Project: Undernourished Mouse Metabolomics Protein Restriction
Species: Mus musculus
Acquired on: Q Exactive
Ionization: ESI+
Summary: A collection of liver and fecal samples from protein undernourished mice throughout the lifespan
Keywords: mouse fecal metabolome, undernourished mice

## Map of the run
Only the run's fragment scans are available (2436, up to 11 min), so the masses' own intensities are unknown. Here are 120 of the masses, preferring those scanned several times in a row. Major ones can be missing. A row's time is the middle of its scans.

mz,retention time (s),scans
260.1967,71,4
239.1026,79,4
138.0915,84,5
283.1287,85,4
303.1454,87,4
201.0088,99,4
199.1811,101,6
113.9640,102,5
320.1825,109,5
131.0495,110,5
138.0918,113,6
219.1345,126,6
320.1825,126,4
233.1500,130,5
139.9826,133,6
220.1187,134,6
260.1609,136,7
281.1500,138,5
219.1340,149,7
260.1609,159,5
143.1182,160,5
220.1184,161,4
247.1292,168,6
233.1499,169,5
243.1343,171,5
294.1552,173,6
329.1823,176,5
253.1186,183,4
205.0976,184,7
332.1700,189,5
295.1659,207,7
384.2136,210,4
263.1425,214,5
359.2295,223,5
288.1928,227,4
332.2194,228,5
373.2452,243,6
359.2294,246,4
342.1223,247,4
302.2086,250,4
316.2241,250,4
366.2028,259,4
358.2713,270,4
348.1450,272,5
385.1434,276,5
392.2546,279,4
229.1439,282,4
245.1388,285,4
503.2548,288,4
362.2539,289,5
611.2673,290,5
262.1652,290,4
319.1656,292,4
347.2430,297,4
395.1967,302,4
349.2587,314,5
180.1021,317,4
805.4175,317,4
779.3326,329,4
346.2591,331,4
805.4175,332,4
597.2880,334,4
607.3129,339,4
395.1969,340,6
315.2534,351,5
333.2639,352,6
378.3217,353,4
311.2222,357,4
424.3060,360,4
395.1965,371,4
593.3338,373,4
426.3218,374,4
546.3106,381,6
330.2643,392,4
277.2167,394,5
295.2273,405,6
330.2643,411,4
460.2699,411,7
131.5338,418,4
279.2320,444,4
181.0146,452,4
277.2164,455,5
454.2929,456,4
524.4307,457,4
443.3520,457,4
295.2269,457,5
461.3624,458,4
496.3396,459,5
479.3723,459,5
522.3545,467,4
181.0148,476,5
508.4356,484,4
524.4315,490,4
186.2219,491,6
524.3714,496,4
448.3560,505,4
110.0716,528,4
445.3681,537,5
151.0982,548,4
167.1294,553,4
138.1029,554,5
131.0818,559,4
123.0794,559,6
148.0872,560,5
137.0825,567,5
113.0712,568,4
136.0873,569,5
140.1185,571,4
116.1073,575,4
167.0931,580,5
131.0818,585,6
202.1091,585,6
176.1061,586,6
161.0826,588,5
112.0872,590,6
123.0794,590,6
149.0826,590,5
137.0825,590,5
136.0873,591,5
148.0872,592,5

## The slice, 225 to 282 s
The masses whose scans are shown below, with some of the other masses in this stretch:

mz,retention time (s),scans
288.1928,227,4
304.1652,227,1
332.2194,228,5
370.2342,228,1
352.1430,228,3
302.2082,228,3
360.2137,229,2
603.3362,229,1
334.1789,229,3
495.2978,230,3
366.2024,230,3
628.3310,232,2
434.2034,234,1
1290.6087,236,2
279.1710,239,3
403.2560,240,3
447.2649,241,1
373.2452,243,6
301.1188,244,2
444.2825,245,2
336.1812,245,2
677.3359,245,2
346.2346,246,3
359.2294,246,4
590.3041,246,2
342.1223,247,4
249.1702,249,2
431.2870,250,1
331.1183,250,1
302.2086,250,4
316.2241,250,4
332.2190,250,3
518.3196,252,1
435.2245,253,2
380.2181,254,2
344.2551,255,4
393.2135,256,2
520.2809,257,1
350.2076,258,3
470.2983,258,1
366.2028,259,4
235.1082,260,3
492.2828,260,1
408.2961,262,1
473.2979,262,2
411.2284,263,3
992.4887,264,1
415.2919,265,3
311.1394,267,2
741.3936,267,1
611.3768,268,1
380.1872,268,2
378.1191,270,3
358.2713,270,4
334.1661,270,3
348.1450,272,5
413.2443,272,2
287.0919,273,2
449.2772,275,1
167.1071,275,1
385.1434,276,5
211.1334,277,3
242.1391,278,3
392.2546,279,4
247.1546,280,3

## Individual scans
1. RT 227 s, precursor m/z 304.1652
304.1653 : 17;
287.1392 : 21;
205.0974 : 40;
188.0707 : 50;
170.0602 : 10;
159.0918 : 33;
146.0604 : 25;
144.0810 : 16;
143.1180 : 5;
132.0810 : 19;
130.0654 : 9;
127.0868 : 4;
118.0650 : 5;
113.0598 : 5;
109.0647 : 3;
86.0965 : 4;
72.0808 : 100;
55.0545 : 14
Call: [M+H]+ of C16H21N3O3. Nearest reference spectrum Val-trp, CC(C)C(N)C(=O)NC(Cc1c[nH]c2ccccc12)C(=O)O; the fit is partial, so an isomer is as likely.
Annotated peaks:
  m/z 55.0545 C4H7+
  m/z 72.0808 C4H10N+
  m/z 86.0965 C5H12N+
  m/z 127.0868 C6H11N2O+
  m/z 130.0654 C9H8N+
  m/z 132.0810 C9H10N+
  m/z 143.1180 C7H15N2O+
  m/z 144.0810 C10H10N+
  m/z 146.0604 C9H8NO+
  m/z 159.0918 C10H11N2+
  m/z 170.0602 C11H8NO+
  m/z 188.0707 C11H10NO2+
  m/z 205.0974 C11H13N2O2+
  m/z 287.1392 C16H19N2O3+
  m/z 304.1653 C16H22N3O3+ (precursor)

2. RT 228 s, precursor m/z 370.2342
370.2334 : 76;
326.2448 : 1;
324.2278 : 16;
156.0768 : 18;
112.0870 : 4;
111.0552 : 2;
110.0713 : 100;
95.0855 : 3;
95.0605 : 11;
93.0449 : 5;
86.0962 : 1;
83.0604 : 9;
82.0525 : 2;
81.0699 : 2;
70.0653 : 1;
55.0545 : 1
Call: Best ion formula, uncertain: C18H32N3O5+. Likely class: Carboxylic acids and derivatives.
Annotated peaks:
  m/z 83.0604 C4H7N2+
  m/z 93.0449 C5H5N2+
  m/z 95.0605 C5H7N2+
  m/z 110.0713 C5H8N3+
  m/z 112.0870 C5H10N3+
  m/z 156.0768 C6H10N3O2+
  m/z 324.2278 C17H30N3O3+
  m/z 370.2334 C18H32N3O5+ (precursor)

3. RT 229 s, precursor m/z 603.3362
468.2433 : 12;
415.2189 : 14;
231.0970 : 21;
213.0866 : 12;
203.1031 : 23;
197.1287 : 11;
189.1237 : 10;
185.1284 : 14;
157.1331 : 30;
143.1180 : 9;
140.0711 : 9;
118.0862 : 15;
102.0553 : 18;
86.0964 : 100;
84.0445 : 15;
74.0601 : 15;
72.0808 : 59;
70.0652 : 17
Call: Best ion formula, uncertain: C26H47N6O10+.
Annotated peaks:
  m/z 70.0652 C4H8N+
  m/z 72.0808 C4H10N+
  m/z 74.0601 C3H8NO+
  m/z 84.0445 C4H6NO+
  m/z 86.0964 C5H12N+
  m/z 102.0553 C4H8NO2+
  m/z 118.0862 C5H12NO2+
  m/z 140.0711 C7H10NO2+
  m/z 143.1180 C7H15N2O+
  m/z 157.1331 C8H17N2O+
  m/z 185.1284 C9H17N2O2+
  m/z 189.1237 C8H17N2O3+
  m/z 197.1287 C10H17N2O2+
  m/z 213.0866 C9H13N2O4+
  m/z 231.0970 C9H15N2O5+
  m/z 415.2189 C18H31N4O7+

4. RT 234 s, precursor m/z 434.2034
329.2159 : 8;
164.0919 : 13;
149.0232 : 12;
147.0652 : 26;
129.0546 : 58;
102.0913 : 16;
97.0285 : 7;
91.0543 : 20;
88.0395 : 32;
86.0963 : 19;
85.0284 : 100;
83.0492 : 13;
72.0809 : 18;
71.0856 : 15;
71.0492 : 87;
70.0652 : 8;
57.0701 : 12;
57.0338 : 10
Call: The ion is C19H32NO10+. Likely class: Organooxygen compounds.
Annotated peaks:
  m/z 57.0338 C3H5O+
  m/z 57.0701 C4H9+
  m/z 71.0492 C4H7O+
  m/z 71.0856 C5H11+
  m/z 83.0492 C5H7O+
  m/z 85.0284 C4H5O2+
  m/z 91.0543 C7H7+
  m/z 97.0285 C5H5O2+
  m/z 129.0546 C6H9O3+
  m/z 147.0652 C6H11O4+
  m/z 149.0232 C8H5O3+
  m/z 164.0919 C6H14NO4+

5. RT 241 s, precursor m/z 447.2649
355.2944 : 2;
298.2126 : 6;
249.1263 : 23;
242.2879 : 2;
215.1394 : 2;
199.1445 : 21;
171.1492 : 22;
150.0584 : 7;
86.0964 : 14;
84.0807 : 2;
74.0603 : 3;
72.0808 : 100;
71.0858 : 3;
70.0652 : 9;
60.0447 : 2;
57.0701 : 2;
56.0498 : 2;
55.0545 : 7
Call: Ion C20H39N4O5S+, likely [M+H]+ of C20H38N4O5S; structure open.
Possible structures for C20H38N4O5S [M+H]+ (probability):
  CSCCC(NC(=O)C(NC(=O)C(NC(=O)C(N)C(C)C)C(C)C)C(C)C)C(=O)O (in silico): 0.17
  something else: 0.83
Annotated peaks:
  m/z 55.0545 C4H7+
  m/z 70.0652 C4H8N+
  m/z 72.0808 C4H10N+
  m/z 86.0964 C5H12N+
  m/z 150.0584 C5H12NO2S+
  m/z 171.1492 C9H19N2O+
  m/z 199.1445 C10H19N2O2+
  m/z 249.1263 C10H21N2O3S+
  m/z 298.2126 C15H28N3O3+

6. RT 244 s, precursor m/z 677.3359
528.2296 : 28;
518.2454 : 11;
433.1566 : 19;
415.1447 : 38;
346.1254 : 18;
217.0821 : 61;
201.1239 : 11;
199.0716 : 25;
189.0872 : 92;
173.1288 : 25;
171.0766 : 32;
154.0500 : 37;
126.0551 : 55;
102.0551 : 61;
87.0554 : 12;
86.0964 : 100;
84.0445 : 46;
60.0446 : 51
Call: Ion C28H49N6O13+, likely [M+H]+ of C28H48N6O13; structure open.
Annotated peaks:
  m/z 60.0446 C2H6NO+
  m/z 84.0445 C4H6NO+
  m/z 86.0964 C5H12N+
  m/z 87.0554 C3H7N2O+
  m/z 102.0551 C4H8NO2+
  m/z 126.0551 C6H8NO2+
  m/z 154.0500 C7H8NO3+
  m/z 171.0766 C7H11N2O3+
  m/z 173.1288 C8H17N2O2+
  m/z 189.0872 C7H13N2O4+
  m/z 199.0716 C8H11N2O4+
  m/z 201.1239 C9H17N2O3+
  m/z 217.0821 C8H13N2O5+
  m/z 346.1254 C13H20N3O8+
  m/z 433.1566 C16H25N4O10+
  m/z 518.2454 C21H36N5O10+
  m/z 528.2296 C22H34N5O10+

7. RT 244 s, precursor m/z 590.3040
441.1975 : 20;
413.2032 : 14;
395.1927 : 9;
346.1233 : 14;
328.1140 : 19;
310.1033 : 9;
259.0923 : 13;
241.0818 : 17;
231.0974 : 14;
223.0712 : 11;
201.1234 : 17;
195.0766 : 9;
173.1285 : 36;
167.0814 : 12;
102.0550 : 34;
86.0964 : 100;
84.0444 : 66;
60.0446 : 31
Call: Ion C25H44N5O11+, likely [M+H]+ of C25H43N5O11; structure open. Likely class: Polypeptides.
Annotated peaks:
  m/z 60.0446 C2H6NO+
  m/z 84.0444 C4H6NO+
  m/z 86.0964 C5H12N+
  m/z 102.0550 C4H8NO2+
  m/z 167.0814 C8H11N2O2+
  m/z 173.1285 C8H17N2O2+
  m/z 195.0766 C9H11N2O3+
  m/z 201.1234 C9H17N2O3+
  m/z 223.0712 C10H11N2O4+
  m/z 231.0974 C9H15N2O5+
  m/z 241.0818 C10H13N2O5+
  m/z 259.0923 C10H15N2O6+
  m/z 310.1033 C13H16N3O6+
  m/z 328.1140 C13H18N3O7+
  m/z 346.1233 C13H20N3O8+
  m/z 441.1975 C19H29N4O8+

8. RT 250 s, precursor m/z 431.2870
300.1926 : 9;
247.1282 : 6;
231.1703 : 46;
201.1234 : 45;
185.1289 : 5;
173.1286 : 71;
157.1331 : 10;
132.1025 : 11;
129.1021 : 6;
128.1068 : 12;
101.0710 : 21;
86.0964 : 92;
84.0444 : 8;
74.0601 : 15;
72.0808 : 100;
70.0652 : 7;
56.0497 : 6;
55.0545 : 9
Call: Ion C20H39N4O6+, likely [M+H]+ of C20H38N4O6; structure open.
Annotated peaks:
  m/z 55.0545 C4H7+
  m/z 56.0497 C3H6N+
  m/z 70.0652 C4H8N+
  m/z 72.0808 C4H10N+
  m/z 74.0601 C3H8NO+
  m/z 84.0444 C4H6NO+
  m/z 86.0964 C5H12N+
  m/z 101.0710 C4H9N2O+
  m/z 128.1068 C7H14NO+
  m/z 129.1021 C6H13N2O+
  m/z 132.1025 C6H14NO2+
  m/z 157.1331 C8H17N2O+
  m/z 173.1286 C8H17N2O2+
  m/z 185.1289 C9H17N2O2+
  m/z 201.1234 C9H17N2O3+
  m/z 231.1703 C11H23N2O3+
  m/z 247.1282 C10H19N2O5+
  m/z 300.1926 C14H26N3O4+

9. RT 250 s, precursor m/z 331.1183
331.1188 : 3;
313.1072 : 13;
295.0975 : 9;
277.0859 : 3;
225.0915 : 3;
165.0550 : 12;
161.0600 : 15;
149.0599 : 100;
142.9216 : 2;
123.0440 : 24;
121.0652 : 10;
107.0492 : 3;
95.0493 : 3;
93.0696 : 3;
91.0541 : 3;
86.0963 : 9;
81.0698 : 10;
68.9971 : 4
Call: Ion C18H19O6+, likely [M+H]+ of C18H18O6; structure open. Likely class: Furanoid lignans.
Possible structures for C18H18O6 [M+H]+ (probability):
  3,4-bis[(3,4-dihydroxyphenyl)methyl]oxolan-2-one, O=C1OCC(Cc2ccc(O)c(O)c2)C1Cc1ccc(O)c(O)c1: 0.13
  O=C1OCC(Cc2cc(O)cc(O)c2)C1Cc1cc(O)cc(O)c1 (in silico): 0.06
  something else: 0.81
Annotated peaks:
  m/z 81.0698 C6H9+
  m/z 121.0652 C8H9O+
  m/z 123.0440 C7H7O2+
  m/z 149.0599 C9H9O2+
  m/z 161.0600 C10H9O2+
  m/z 165.0550 C9H9O3+
  m/z 295.0975 C18H15O4+
  m/z 313.1072 C18H17O5+
  m/z 331.1188 C18H19O6+ (precursor)

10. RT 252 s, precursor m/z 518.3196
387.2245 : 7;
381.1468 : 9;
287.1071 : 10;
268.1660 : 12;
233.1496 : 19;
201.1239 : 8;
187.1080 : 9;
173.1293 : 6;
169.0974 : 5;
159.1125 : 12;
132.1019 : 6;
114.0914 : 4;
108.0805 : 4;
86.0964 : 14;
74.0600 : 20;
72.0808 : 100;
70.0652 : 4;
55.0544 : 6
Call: Ion C23H44N5O8+, likely [M+H]+ of C23H43N5O8; structure open. Likely class: Carboxylic acids and derivatives.
Annotated peaks:
  m/z 55.0544 C4H7+
  m/z 70.0652 C4H8N+
  m/z 72.0808 C4H10N+
  m/z 74.0600 C3H8NO+
  m/z 86.0964 C5H12N+
  m/z 108.0805 C7H10N+
  m/z 114.0914 C6H12NO+
  m/z 132.1019 C6H14NO2+
  m/z 159.1125 C7H15N2O2+
  m/z 169.0974 C8H13N2O2+
  m/z 173.1293 C8H17N2O2+
  m/z 187.1080 C8H15N2O3+
  m/z 201.1239 C9H17N2O3+
  m/z 233.1496 C10H21N2O4+
  m/z 268.1660 C13H22N3O3+
  m/z 387.2245 C17H31N4O6+

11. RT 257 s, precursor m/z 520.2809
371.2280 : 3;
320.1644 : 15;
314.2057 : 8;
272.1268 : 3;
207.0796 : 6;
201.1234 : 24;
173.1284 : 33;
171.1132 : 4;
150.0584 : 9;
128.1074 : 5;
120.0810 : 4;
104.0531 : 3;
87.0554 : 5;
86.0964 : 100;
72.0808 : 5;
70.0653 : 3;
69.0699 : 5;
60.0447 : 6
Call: Ion C22H42N5O7S+, likely [M+H]+ of C22H41N5O7S; structure open. Likely class: Polypeptides.
Annotated peaks:
  m/z 60.0447 C2H6NO+
  m/z 69.0699 C5H9+
  m/z 72.0808 C4H10N+
  m/z 86.0964 C5H12N+
  m/z 87.0554 C3H7N2O+
  m/z 120.0810 C8H10N+
  m/z 128.1074 C7H14NO+
  m/z 150.0584 C5H12NO2S+
  m/z 173.1284 C8H17N2O2+
  m/z 201.1234 C9H17N2O3+
  m/z 320.1644 C13H26N3O4S+

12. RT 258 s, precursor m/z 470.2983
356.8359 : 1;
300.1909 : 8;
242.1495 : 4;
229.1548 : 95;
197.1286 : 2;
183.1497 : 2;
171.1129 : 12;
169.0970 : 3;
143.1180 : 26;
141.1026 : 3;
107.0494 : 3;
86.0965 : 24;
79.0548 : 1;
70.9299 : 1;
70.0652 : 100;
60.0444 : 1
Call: Ion C22H40N5O6+, likely [M+H]+ of C22H39N5O6; structure open. Likely class: Polypeptides.
Annotated peaks:
  m/z 70.0652 C4H8N+
  m/z 86.0965 C5H12N+
  m/z 143.1180 C7H15N2O+
  m/z 171.1129 C8H15N2O2+
  m/z 229.1548 C11H21N2O3+
  m/z 300.1909 C14H26N3O4+

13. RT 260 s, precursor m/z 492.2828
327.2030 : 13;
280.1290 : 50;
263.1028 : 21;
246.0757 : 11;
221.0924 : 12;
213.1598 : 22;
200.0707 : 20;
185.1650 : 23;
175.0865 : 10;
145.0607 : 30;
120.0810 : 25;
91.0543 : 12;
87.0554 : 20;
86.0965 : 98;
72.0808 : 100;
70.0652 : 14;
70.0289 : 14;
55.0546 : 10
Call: Ion C24H38N5O6+, likely [M+H]+ of C24H37N5O6; structure open. Likely class: Polypeptides.
Possible structures for C24H37N5O6 [M+H]+ (probability):
  CC(C)CC(NC(=O)C(N)C(C)C)C(=O)NC(CC(N)=O)C(=O)NC(Cc1ccccc1)C(=O)O (in silico): 0.14
  CCC(C)C(NC(=O)C(N)C(C)C)C(=O)NC(CC(N)=O)C(=O)NC(Cc1ccccc1)C(=O)O (in silico): 0.03
  something else: 0.83
Annotated peaks:
  m/z 55.0546 C4H7+
  m/z 70.0289 C3H4NO+
  m/z 70.0652 C4H8N+
  m/z 72.0808 C4H10N+
  m/z 86.0965 C5H12N+
  m/z 87.0554 C3H7N2O+
  m/z 91.0543 C7H7+
  m/z 120.0810 C8H10N+
  m/z 145.0607 C5H9N2O3+
  m/z 175.0865 C10H11N2O+
  m/z 185.1650 C10H21N2O+
  m/z 200.0707 C12H10NO2+
  m/z 213.1598 C11H21N2O2+
  m/z 221.0924 C11H13N2O3+
  m/z 246.0757 C13H12NO4+
  m/z 263.1028 C13H15N2O4+
  m/z 280.1290 C13H18N3O4+
  m/z 327.2030 C15H27N4O4+

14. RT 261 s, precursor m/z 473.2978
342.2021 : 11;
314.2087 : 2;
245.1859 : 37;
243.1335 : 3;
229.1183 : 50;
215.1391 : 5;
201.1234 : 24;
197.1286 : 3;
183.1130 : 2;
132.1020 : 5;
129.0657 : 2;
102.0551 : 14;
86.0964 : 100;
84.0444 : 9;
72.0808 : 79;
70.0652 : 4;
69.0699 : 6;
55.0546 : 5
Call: Ion C22H41N4O7+, likely [M+H]+ of C22H40N4O7; structure open.
Annotated peaks:
  m/z 55.0546 C4H7+
  m/z 69.0699 C5H9+
  m/z 72.0808 C4H10N+
  m/z 84.0444 C4H6NO+
  m/z 86.0964 C5H12N+
  m/z 102.0551 C4H8NO2+
  m/z 132.1020 C6H14NO2+
  m/z 201.1234 C9H17N2O3+
  m/z 215.1391 C10H19N2O3+
  m/z 229.1183 C10H17N2O4+
  m/z 245.1859 C12H25N2O3+
  m/z 342.2021 C16H28N3O5+

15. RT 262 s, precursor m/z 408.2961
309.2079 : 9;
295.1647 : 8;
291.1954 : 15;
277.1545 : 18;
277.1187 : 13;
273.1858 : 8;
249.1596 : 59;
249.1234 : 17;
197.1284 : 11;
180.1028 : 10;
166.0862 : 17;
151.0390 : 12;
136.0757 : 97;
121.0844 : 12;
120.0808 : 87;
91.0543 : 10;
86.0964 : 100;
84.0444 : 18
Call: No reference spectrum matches. Tentative formulas, best first: C20H42NO7+ 0.28. Low-mass fragments fit 136.0757 C8H10NO+, 120.0808 C8H10N+, 91.0543 C7H7+, 86.0964 C5H12N+, 84.0444 C4H6NO+.

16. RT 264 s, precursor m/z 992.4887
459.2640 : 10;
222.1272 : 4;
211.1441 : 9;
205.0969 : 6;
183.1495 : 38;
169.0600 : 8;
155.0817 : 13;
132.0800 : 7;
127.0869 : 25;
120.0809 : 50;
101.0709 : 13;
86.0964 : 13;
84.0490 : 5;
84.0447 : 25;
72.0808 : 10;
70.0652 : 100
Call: Best ion formula, uncertain: C52H66N9O11+.
Annotated peaks:
  m/z 70.0652 C4H8N+
  m/z 72.0808 C4H10N+
  m/z 84.0447 C4H6NO+
  m/z 86.0964 C5H12N+
  m/z 101.0709 C4H9N2O+
  m/z 120.0809 C8H10N+
  m/z 127.0869 C6H11N2O+
  m/z 132.0800 C9H10N+
  m/z 155.0817 C7H11N2O2+
  m/z 169.0600 C7H9N2O3+
  m/z 183.1495 C10H19N2O+
  m/z 205.0969 C11H13N2O2+
  m/z 211.1441 C11H19N2O2+
  m/z 222.1272 C16H16N+
  m/z 459.2640 C29H35N2O3+

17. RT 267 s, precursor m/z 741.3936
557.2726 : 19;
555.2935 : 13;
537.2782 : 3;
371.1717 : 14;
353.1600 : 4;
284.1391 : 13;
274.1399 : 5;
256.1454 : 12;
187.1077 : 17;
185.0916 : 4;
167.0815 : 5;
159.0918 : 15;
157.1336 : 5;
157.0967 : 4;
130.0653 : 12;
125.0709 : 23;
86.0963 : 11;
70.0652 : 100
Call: Ion C36H53N8O9+, likely [M+H]+ of C36H52N8O9; structure open. Likely class: Polypeptides.
Annotated peaks:
  m/z 70.0652 C4H8N+
  m/z 86.0963 C5H12N+
  m/z 125.0709 C6H9N2O+
  m/z 130.0653 C9H8N+
  m/z 157.0967 C7H13N2O2+
  m/z 157.1336 C8H17N2O+
  m/z 159.0918 C10H11N2+
  m/z 167.0815 C8H11N2O2+
  m/z 187.1077 C8H15N2O3+
  m/z 256.1454 C15H18N3O+
  m/z 274.1399 C11H20N3O5+
  m/z 284.1391 C16H18N3O2+

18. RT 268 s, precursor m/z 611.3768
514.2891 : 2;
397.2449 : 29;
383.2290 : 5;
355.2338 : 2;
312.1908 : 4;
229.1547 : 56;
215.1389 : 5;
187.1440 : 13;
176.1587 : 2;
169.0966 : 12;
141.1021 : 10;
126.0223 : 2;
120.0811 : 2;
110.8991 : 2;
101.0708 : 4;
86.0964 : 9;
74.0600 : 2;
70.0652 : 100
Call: Ion C29H51N6O8+, likely [M+H]+ of C29H50N6O8; structure open. Likely class: Polypeptides.
Annotated peaks:
  m/z 70.0652 C4H8N+
  m/z 86.0964 C5H12N+
  m/z 141.1021 C7H13N2O+
  m/z 169.0966 C8H13N2O2+
  m/z 187.1440 C9H19N2O2+
  m/z 215.1389 C10H19N2O3+
  m/z 229.1547 C11H21N2O3+
  m/z 383.2290 C18H31N4O5+
  m/z 397.2449 C19H33N4O5+

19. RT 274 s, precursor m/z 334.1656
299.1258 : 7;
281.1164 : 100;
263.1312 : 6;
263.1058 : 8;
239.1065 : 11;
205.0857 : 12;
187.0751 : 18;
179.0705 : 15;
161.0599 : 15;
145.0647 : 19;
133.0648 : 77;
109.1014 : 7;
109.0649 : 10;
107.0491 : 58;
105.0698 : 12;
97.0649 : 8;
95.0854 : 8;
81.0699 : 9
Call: Ion C18H24NO5+, likely [M+NH4]+ of C18H20O5; structure open.
Annotated peaks:
  m/z 81.0699 C6H9+
  m/z 95.0854 C7H11+
  m/z 97.0649 C6H9O+
  m/z 105.0698 C8H9+
  m/z 107.0491 C7H7O+
  m/z 109.0649 C7H9O+
  m/z 109.1014 C8H13+
  m/z 133.0648 C9H9O+
  m/z 145.0647 C10H9O+
  m/z 161.0599 C10H9O2+
  m/z 179.0705 C10H11O3+
  m/z 187.0751 C12H11O2+
  m/z 205.0857 C12H13O3+
  m/z 239.1065 C16H15O2+
  m/z 263.1058 C18H15O2+
  m/z 281.1164 C18H17O3+

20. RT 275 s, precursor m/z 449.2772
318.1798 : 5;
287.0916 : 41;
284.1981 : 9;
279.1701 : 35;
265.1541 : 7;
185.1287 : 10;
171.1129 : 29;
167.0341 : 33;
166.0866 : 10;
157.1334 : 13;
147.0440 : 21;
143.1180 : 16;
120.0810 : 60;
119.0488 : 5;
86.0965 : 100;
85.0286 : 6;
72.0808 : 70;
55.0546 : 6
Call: Ion C23H37N4O5+, likely [M+H]+ of C23H36N4O5; structure open. Likely class: Polypeptides.
Annotated peaks:
  m/z 55.0546 C4H7+
  m/z 72.0808 C4H10N+
  m/z 85.0286 C4H5O2+
  m/z 86.0965 C5H12N+
  m/z 119.0488 C8H7O+
  m/z 120.0810 C8H10N+
  m/z 143.1180 C7H15N2O+
  m/z 147.0440 C9H7O2+
  m/z 157.1334 C8H17N2O+
  m/z 166.0866 C9H12NO2+
  m/z 167.0341 C8H7O4+
  m/z 171.1129 C8H15N2O2+
  m/z 185.1287 C9H17N2O2+
  m/z 265.1541 C14H21N2O3+
  m/z 279.1701 C15H23N2O3+

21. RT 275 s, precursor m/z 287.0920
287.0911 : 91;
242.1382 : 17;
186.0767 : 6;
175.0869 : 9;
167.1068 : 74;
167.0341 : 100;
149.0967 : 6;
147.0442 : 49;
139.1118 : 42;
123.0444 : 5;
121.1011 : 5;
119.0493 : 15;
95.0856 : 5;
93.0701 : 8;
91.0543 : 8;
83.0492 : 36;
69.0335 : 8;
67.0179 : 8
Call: Ion C16H15O5+, likely [M+H]+ of C16H14O5; structure open.
Possible structures for C16H14O5 [M+H]+ (probability):
  Sakuranetin, COc1cc(O)c2c(c1)OC(c1ccc(O)cc1)CC2=O: 0.24
  Poriol, Cc1c(O)cc2c(c1O)C(=O)CC(c1ccc(O)cc1)O2: 0.09
  5,7,4'-trihydroxy-8-methylflavanone, Cc1c(O)cc(O)c2c1OC(c1ccc(O)cc1)CC2=O: 0.04
  something else: 0.63
Annotated peaks:
  m/z 67.0179 C4H3O+
  m/z 69.0335 C4H5O+
  m/z 83.0492 C5H7O+
  m/z 91.0543 C7H7+
  m/z 93.0701 C7H9+
  m/z 119.0493 C8H7O+
  m/z 123.0444 C7H7O2+
  m/z 147.0442 C9H7O2+
  m/z 167.0341 C8H7O4+
  m/z 287.0911 C16H15O5+ (precursor)

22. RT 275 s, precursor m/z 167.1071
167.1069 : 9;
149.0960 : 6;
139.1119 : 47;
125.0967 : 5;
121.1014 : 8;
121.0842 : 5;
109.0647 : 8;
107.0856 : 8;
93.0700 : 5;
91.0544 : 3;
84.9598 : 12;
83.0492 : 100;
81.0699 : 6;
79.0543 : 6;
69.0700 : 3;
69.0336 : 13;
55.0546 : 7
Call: The ion is C10H15O2+.
Annotated peaks:
  m/z 55.0546 C4H7+
  m/z 69.0336 C4H5O+
  m/z 79.0543 C6H7+
  m/z 81.0699 C6H9+
  m/z 83.0492 C5H7O+
  m/z 93.0700 C7H9+
  m/z 107.0856 C8H11+
  m/z 109.0647 C7H9O+
  m/z 121.1014 C9H13+
  m/z 125.0967 C8H13O+
  m/z 139.1119 C9H15O+
  m/z 149.0960 C10H13O+
  m/z 167.1069 C10H15O2+ (precursor)

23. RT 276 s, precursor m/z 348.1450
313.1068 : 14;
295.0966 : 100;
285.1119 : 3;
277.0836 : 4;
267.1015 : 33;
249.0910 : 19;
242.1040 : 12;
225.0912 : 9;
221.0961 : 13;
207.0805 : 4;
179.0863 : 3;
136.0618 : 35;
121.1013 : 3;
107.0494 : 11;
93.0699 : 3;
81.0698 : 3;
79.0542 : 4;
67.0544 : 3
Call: Ion C18H22NO6+, likely [M+NH4]+ of C18H18O6; structure open.
Possible structures for C18H18O6 [M+NH4]+ (probability):
  O=C(O)CCc1ccc(O)c(-c2cc(CCC(=O)O)ccc2O)c1: 0.09
  2,2-bis(3-hydroxyphenyl)hexanedioic acid, O=C(O)CCCC(C(=O)O)(c1cccc(O)c1)c1cccc(O)c1: 0.04
  O=C(O)CCc1cccc(O)c1-c1c(O)cccc1CCC(=O)O (in silico): 0.03
  something else: 0.84
Annotated peaks:
  m/z 107.0494 C7H7O+
  m/z 207.0805 C15H11O+
  m/z 221.0961 C16H13O+
  m/z 225.0912 C15H13O2+
  m/z 249.0910 C17H13O2+
  m/z 267.1015 C17H15O3+
  m/z 295.0966 C18H15O4+
  m/z 313.1068 C18H17O5+

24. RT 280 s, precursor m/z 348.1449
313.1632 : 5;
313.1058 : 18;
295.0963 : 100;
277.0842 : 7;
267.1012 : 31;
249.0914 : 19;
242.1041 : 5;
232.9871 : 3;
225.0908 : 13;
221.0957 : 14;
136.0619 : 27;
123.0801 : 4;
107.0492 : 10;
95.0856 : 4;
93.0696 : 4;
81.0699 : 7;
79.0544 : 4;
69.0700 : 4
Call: Ion C18H22NO6+, likely [M+NH4]+ of C18H18O6; structure open.
Possible structures for C18H18O6 [M+NH4]+ (probability):
  O=C(O)CCc1ccc(O)c(-c2cc(CCC(=O)O)ccc2O)c1: 0.09
  2,2-bis(3-hydroxyphenyl)hexanedioic acid, O=C(O)CCCC(C(=O)O)(c1cccc(O)c1)c1cccc(O)c1: 0.04
  O=C(O)CCc1cccc(O)c1-c1c(O)cccc1CCC(=O)O (in silico): 0.03
  something else: 0.84
Annotated peaks:
  m/z 69.0700 C5H9+
  m/z 79.0544 C6H7+
  m/z 81.0699 C6H9+
  m/z 93.0696 C7H9+
  m/z 95.0856 C7H11+
  m/z 107.0492 C7H7O+
  m/z 221.0957 C16H13O+
  m/z 225.0908 C15H13O2+
  m/z 249.0914 C17H13O2+
  m/z 267.1012 C17H15O3+
  m/z 295.0963 C18H15O4+
  m/z 313.1058 C18H17O5+

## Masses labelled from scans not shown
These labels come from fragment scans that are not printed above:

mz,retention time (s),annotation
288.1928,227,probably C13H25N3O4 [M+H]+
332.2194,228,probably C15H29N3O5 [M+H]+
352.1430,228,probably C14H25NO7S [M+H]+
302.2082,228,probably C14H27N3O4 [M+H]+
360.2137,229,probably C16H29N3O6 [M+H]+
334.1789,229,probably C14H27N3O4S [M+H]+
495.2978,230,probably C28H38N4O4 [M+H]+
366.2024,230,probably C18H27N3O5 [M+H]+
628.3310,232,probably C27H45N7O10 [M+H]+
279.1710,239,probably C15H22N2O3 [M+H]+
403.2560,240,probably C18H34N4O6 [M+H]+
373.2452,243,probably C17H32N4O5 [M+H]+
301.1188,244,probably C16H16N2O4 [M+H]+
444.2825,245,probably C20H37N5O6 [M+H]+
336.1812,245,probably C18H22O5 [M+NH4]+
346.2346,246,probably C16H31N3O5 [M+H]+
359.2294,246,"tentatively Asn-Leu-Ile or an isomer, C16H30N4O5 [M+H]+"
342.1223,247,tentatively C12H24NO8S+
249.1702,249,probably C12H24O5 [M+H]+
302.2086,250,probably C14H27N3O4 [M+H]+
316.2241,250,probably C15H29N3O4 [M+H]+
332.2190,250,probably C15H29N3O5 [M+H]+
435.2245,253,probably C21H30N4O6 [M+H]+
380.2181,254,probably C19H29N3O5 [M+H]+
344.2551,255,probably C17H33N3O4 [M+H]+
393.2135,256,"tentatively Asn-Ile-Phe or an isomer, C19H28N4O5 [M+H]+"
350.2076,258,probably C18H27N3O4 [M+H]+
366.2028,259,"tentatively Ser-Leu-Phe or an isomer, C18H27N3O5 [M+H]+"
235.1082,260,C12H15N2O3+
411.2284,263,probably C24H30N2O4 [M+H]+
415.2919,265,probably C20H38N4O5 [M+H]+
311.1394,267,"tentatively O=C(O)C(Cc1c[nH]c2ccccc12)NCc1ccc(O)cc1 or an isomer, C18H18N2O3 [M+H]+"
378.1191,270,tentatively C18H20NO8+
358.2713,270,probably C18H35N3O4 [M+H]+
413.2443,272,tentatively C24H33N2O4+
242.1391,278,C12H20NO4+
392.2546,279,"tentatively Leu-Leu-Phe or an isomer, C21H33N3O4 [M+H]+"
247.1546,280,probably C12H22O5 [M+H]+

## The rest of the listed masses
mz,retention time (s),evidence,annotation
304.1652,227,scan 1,"tentatively Val-trp or an isomer, C16H21N3O3 [M+H]+"
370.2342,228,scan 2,tentatively C18H32N3O5+
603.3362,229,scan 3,tentatively C26H47N6O10+
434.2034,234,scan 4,C19H32NO10+
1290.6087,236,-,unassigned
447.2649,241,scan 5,probably C20H38N4O5S [M+H]+
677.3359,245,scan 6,probably C28H48N6O13 [M+H]+
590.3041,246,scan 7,probably C25H43N5O11 [M+H]+
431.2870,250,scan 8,probably C20H38N4O6 [M+H]+
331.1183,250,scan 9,probably C18H18O6 [M+H]+
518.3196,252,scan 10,probably C23H43N5O8 [M+H]+
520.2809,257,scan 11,probably C22H41N5O7S [M+H]+
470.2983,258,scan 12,probably C22H39N5O6 [M+H]+
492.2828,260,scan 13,probably C24H37N5O6 [M+H]+
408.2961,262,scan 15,unassigned
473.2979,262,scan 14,probably C22H40N4O7 [M+H]+
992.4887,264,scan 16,tentatively C52H66N9O11+
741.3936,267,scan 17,probably C36H52N8O9 [M+H]+
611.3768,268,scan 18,probably C29H50N6O8 [M+H]+
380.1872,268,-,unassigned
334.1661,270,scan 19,probably C18H20O5 [M+NH4]+
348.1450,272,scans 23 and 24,probably C18H18O6 [M+NH4]+
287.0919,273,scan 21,probably C16H14O5 [M+H]+
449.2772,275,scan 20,probably C23H36N4O5 [M+H]+
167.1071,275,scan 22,C10H15O2+
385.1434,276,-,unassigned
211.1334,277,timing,probably [M+H-2H2O]+ of the molecule that gives 247.1546 (C12H22O5)

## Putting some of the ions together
- At 280 s, 2 masses probably come from one molecule, C12H22O5: 247.1546 [M+H]+ and 211.1334 [M+H-2H2O]+.